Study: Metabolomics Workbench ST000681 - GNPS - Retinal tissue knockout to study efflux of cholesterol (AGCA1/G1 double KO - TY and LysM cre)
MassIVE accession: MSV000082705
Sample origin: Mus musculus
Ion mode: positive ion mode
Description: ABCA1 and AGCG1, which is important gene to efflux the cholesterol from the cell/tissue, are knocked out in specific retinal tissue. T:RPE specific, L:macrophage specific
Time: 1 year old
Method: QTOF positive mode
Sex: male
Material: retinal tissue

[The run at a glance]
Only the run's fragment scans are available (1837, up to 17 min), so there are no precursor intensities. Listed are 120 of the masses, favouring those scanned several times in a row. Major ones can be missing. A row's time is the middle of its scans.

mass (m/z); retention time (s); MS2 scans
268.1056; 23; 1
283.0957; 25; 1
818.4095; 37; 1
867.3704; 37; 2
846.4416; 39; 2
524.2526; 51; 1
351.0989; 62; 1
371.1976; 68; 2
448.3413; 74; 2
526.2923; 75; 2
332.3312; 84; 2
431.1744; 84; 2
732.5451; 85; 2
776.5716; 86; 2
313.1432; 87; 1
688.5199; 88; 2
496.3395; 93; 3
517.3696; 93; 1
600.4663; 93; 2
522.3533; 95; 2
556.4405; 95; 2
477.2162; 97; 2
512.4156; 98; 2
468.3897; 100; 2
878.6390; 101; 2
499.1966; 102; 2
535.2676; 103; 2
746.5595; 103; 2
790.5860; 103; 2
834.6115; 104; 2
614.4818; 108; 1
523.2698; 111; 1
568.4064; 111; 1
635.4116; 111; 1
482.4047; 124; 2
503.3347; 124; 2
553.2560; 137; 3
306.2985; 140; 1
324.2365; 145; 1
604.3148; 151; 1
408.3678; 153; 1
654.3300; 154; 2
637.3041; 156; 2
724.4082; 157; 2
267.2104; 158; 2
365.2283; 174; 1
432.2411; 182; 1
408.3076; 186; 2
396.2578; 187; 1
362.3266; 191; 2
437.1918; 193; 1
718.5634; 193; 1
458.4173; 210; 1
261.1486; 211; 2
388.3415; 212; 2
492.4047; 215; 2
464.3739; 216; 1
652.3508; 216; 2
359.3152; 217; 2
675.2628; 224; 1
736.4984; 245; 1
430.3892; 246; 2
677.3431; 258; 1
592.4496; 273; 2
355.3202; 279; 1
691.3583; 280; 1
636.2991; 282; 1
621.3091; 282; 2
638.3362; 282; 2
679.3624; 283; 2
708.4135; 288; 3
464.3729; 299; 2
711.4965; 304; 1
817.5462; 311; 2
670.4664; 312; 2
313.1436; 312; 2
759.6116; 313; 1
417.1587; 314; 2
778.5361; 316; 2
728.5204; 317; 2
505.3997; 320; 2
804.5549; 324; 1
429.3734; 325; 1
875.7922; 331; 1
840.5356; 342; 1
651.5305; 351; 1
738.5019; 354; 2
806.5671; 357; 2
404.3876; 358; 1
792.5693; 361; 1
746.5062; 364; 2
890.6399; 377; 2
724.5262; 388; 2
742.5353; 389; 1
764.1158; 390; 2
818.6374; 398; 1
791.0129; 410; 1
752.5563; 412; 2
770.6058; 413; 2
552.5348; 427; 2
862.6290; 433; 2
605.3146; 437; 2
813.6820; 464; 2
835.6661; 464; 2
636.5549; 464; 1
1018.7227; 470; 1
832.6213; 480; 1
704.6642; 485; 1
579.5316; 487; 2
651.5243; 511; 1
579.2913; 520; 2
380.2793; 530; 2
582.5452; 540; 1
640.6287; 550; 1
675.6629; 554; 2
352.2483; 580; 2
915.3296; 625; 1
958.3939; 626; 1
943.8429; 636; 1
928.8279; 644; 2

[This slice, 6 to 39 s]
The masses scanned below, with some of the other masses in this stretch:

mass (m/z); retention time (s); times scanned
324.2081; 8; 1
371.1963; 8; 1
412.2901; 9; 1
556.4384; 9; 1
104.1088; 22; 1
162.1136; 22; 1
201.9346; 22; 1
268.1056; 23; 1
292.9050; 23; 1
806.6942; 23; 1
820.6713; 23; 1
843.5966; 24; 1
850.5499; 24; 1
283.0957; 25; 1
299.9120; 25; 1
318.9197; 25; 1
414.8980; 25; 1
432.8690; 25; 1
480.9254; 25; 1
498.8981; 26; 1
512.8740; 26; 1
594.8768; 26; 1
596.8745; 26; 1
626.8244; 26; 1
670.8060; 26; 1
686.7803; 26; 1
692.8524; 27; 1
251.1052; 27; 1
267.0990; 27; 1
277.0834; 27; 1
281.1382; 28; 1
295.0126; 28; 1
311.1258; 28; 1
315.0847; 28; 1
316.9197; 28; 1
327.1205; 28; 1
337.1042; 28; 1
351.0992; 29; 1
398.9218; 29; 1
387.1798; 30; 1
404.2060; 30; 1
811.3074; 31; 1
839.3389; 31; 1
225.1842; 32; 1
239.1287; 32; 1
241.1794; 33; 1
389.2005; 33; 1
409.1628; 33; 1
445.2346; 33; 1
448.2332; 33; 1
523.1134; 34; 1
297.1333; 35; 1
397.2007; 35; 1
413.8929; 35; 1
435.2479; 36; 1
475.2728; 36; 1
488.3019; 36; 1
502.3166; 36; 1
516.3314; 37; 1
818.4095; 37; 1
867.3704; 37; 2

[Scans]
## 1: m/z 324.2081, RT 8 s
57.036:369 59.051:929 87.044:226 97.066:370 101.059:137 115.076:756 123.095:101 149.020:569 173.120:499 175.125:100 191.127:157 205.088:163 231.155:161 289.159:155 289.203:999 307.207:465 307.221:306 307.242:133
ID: By mass alone: 115.076 C6H11O2+, 97.066 C6H9O+, 87.044 C4H7O2+. Formula: undetermined. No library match.

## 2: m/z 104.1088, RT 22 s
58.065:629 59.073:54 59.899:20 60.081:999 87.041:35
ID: By mass alone: 60.081 C3H10N+, 58.065 C3H8N+. Formula: undetermined. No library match.

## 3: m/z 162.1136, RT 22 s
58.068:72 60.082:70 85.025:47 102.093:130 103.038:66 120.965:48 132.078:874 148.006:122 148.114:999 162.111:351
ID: Losses from the precursor: C2H4O2 to 102.093. By mass alone: 102.093 C5H12NO+. Formula: undetermined. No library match.

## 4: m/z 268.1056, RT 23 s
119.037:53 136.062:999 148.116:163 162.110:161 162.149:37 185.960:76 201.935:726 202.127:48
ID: Ion formula C10H14N5O4+; adduct and structure open. A better scan would help confirm this.

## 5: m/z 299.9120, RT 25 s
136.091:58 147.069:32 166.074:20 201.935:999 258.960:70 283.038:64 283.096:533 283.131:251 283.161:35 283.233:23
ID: Reads as inorganic or metal-containing ion. A better scan would help confirm this. Confidence 0.74.

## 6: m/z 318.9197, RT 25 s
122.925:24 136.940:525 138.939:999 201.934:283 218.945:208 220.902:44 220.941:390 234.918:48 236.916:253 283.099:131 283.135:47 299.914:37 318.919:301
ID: Reads as inorganic or metal-containing ion. Confidence 0.80.

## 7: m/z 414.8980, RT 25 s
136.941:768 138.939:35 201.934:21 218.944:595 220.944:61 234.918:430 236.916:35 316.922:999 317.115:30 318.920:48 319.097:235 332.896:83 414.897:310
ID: Reads as inorganic or metal-containing ion. Confidence 0.80.

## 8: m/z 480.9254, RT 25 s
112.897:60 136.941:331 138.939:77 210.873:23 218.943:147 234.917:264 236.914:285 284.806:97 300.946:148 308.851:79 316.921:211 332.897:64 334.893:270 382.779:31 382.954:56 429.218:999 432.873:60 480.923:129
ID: Reads as inorganic or metal-containing ion. Confidence 0.80.

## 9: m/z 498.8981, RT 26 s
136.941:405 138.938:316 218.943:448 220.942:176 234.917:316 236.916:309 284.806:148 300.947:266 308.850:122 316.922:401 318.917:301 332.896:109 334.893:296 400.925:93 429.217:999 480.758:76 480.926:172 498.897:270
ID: Reads as salt cluster ion. Confidence 0.80.

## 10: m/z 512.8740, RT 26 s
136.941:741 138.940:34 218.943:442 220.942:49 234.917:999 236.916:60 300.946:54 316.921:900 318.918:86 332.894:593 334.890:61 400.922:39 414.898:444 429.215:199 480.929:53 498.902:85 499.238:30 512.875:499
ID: Reads as inorganic or metal-containing ion. Confidence 0.80.

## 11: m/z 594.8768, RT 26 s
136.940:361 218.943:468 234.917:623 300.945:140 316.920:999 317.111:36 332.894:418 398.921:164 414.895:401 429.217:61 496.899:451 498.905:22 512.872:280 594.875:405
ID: Reads as inorganic or metal-containing ion. Confidence 0.80.

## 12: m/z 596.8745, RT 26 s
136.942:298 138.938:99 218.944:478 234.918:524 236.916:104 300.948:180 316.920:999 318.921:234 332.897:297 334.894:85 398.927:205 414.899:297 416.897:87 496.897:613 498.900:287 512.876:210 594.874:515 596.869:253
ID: Reads as inorganic or metal-containing ion. Confidence 0.80.

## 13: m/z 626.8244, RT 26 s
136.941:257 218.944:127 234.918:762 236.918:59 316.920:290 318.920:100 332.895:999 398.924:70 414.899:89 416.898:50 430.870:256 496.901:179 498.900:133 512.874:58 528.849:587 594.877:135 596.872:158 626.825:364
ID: Reads as inorganic or metal-containing ion. Confidence 0.80.

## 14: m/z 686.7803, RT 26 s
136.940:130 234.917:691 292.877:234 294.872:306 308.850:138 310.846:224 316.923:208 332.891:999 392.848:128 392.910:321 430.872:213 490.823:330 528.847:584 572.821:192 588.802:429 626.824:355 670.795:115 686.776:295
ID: Best ion formula, uncertain: C17H7BrCl2KO18+.

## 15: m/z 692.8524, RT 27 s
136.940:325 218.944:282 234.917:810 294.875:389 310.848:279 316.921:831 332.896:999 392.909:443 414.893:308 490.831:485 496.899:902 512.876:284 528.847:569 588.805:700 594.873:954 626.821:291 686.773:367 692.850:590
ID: Reads as inorganic or metal-containing ion. A better scan would help confirm this. Confidence 0.77.

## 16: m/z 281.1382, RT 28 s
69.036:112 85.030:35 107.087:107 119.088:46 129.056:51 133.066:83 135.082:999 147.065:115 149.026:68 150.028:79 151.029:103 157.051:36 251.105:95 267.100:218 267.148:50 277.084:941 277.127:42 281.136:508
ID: Losses from the precursor: C6H10O4 to 135.082. By mass alone: 135.082 C9H11O+. Formula: undetermined. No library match.

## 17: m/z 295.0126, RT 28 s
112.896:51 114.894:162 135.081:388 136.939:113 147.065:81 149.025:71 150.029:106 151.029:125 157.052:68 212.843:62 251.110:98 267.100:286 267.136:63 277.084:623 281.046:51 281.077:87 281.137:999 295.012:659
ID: Reads as inorganic or metal-containing ion. A better scan would help confirm this. Confidence 0.78.

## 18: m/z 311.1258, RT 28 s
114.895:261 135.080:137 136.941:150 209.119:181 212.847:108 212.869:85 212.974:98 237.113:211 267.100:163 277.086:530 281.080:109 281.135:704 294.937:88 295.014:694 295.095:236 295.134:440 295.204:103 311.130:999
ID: Best ion formula, uncertain: C19H19O4+. The call may need more than this one scan.

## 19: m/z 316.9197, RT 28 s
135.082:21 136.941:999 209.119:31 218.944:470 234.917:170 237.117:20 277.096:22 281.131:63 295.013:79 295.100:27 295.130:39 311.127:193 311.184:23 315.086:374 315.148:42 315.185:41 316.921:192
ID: Probably not a sample metabolite as such: salt cluster ion, C4H9O8PNaK2+. Confidence 0.96.

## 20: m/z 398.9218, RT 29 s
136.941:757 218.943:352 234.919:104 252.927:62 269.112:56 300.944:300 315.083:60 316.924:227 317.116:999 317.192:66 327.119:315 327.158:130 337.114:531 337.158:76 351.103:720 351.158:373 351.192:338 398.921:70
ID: Reads as inorganic or metal-containing ion. A better scan would help confirm this. Confidence 0.67.

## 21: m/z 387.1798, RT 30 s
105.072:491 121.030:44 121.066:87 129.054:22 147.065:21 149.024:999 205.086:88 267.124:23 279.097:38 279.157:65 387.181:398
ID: Likely formula C22H26O6 ([M+H]+, ion C22H27O6+). Confidence 0.76.
Structure candidates for C22H26O6 [M+H]+, most likely first:
- Cc1ccc(C2OC3COC(c4ccc(C)cc4)OC3C(C(O)CO)O2)cc1 (0.17)
- Cc1ccccc1C1OC2COC(c3ccccc3C)OC2C(C(O)CO)O1 (0.05)
- Cc1ccc(C2OCC(C(O)C(O)C3COC(c4ccc(C)cc4)O3)O2)cc1 (0.05)
- Cc1ccccc1C1(C)OC2COC(c3ccccc3)OC2C(C(O)CO)O1 (0.05)
- other (0.68)
Fragment ions:
- 121.030 = C7H5O2+
- 121.066 = C8H9O+
- 149.024 = C8H5O3+
- 205.086 = C12H13O3+
- 387.181 = precursor

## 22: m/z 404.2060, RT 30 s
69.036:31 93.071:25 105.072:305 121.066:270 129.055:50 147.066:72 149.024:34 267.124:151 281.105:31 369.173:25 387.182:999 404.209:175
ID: Appears at about the same time as scan 21, and the two masses fit one molecule, C22H26O6, as [M+H]+ there and [M+NH4]+ here. So this ion is probably C22H30NO6+.
Structure candidates for C22H26O6 [M+NH4]+, most likely first:
- Cc1ccc(C2OC3COC(c4ccc(C)cc4)OC3C(C(O)CO)O2)cc1 (0.47)
- Cc1cccc(C2OC3COC(c4cccc(C)c4)OC3C(C(O)CO)O2)c1 (0.06)
- Cc1ccccc1C1OC2COC(c3ccccc3C)OC2C(C(O)CO)O1 (0.05)
- Cc1ccc(C2OCC(C3OC(c4ccc(C)cc4)OC3C(O)CO)O2)cc1 (0.04)
- other (0.38)
Fragment ions:
- 121.066 = C8H9O+
- 129.055 = C6H9O3+
- 147.066 = C6H11O4+
- 267.124 = C14H19O5+
- 387.182 = C22H27O6+ (loss of NH3)
- 404.209 = precursor

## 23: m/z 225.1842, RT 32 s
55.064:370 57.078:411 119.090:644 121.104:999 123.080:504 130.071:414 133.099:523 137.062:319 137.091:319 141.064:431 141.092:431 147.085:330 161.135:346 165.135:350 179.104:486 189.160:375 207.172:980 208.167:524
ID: Ion formula C14H25O2+; adduct and structure open. Some main peaks are unassigned, so the spectrum may be mixed.

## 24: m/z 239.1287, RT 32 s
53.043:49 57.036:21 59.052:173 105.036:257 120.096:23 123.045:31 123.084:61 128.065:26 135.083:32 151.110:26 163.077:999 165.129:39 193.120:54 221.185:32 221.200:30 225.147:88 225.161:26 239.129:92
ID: Likely formula C13H18O4 ([M+H]+, ion C13H19O4+). A better scan would help confirm this. Confidence 0.90.
Structure candidates for C13H18O4 [M+H]+, most likely first:
- 2-[2-(2-methoxyethoxy)ethoxy]-1-phenylethanone, COCCOCCOCC(=O)c1ccccc1 (0.12)
- 1-(2-hydroxypropoxy)propan-2-yl benzoate, CC(O)COCC(C)OC(=O)c1ccccc1 (0.08)
- other (0.80)
Fragment ions:
- 163.077 = C10H11O2+ (loss of C3H8O2)
- 239.129 = precursor

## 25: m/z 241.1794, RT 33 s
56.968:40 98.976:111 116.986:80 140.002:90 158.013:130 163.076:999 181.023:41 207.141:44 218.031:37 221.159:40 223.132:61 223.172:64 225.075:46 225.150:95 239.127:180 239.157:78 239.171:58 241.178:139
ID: Best ion formula, uncertain: C14H25O3+. Some main peaks are unassigned, so the spectrum may be mixed.

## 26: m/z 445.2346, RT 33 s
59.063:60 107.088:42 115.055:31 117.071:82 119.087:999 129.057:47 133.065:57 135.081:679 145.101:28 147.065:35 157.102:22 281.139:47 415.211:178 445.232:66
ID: By mass alone: 119.087 C9H11+, 117.071 C9H9+. Formula: undetermined. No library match.

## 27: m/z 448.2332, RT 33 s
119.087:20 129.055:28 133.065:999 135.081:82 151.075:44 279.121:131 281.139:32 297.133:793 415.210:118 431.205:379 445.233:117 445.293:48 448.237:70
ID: Likely formula C24H30O7 ([M+NH4]+, ion C24H34NO7+). Confidence 0.96.
Fragment ions:
- 133.065 = C9H9O+
- 135.081 = C9H11O+
- 151.075 = C9H11O2+
- 297.133 = C15H21O6+
- 431.205 = C24H31O7+ (loss of NH3)
- 448.237 = precursor

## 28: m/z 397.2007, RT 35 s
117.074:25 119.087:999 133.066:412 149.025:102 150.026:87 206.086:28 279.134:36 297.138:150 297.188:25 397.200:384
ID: Ion formula C24H29O5+; adduct and structure open. A better scan would help confirm this. Confidence 0.94.
Structure candidates for C24H30O6 [M+H-H2O]+, most likely first:
- Dimethyldibenzylidene sorbitol, Cc1ccc(C2OC3COC(c4ccc(C)c(C)c4)OC3C(C(O)CO)O2)cc1C (0.17)
- Cc1ccc(C)c(C2OC3COC(c4cc(C)ccc4C)OC3C(C(O)CO)O2)c1 (0.06)
- other (0.77)
Fragment ions:
- 119.087 = C9H11+
- 149.025 = C8H5O3+
- 397.200 = precursor

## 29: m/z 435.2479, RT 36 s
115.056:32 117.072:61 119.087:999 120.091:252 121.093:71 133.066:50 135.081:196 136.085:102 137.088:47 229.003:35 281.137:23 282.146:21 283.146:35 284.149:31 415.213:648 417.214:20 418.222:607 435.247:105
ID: Losses from the precursor: NH3 to 418.222. By mass alone: 135.081 C9H11O+. Formula: undetermined. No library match.

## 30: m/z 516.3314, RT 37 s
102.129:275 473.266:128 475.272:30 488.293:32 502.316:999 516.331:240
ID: Tentative formulas, best first: C30H46NO6+ 0.14. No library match.

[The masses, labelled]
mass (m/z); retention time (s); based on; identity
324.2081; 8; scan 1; unassigned
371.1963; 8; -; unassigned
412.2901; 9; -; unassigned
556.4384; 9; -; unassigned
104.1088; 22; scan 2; unassigned
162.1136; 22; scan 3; unassigned
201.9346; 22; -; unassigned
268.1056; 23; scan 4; probably C10H14N5O4+
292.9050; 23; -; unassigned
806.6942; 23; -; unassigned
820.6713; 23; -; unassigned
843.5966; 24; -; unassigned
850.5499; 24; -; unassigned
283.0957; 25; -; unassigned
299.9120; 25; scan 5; probably an inorganic or metal-containing ion
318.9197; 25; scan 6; probably an inorganic or metal-containing ion
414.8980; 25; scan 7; probably an inorganic or metal-containing ion
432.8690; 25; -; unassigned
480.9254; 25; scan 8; probably an inorganic or metal-containing ion
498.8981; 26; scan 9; probably a salt cluster ion
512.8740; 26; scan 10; probably an inorganic or metal-containing ion
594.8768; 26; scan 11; probably an inorganic or metal-containing ion
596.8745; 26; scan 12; probably an inorganic or metal-containing ion
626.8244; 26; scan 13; probably an inorganic or metal-containing ion
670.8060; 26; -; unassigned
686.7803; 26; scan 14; tentatively C17H7BrCl2KO18+
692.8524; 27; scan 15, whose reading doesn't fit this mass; unassigned
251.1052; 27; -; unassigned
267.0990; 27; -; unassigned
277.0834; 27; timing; probably [M+K]+ of the molecule that gives 239.1287 (C13H18O4)
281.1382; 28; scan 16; unassigned
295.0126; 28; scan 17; probably an inorganic or metal-containing ion
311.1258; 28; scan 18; tentatively C19H19O4+
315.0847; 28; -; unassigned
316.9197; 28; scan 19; probably a salt cluster ion
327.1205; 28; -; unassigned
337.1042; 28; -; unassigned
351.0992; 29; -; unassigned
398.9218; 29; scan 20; probably an inorganic or metal-containing ion
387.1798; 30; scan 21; probably C22H26O6 [M+H]+
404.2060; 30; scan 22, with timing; probably [M+NH4]+ of the molecule that gives 387.1798 (C22H26O6)
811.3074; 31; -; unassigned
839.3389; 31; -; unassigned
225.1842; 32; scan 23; probably C14H25O2+ (the spectrum may be mixed)
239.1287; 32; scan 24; probably C13H18O4 [M+H]+
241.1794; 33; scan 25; tentatively C14H25O3+ (the spectrum may be mixed)
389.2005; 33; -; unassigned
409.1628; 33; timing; probably [M+Na]+ of the molecule that gives 387.1798 (C22H26O6)
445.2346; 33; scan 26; unassigned
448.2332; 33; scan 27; probably C24H30O7 [M+NH4]+
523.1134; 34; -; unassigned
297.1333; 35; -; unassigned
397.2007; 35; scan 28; probably C24H29O5+
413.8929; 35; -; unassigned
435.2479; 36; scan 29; unassigned
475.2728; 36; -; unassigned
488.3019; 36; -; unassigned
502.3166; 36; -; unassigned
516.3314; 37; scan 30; unassigned
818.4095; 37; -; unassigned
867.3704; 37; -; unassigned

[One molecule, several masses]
- At 30 s, 3 masses probably come from one molecule, C22H26O6: 387.1798 [M+H]+, 409.1628 [M+Na]+ and 404.2060 [M+NH4]+.
- At 32 s, 2 masses probably come from one molecule, C13H18O4: 239.1287 [M+H]+ and 277.0834 [M+K]+.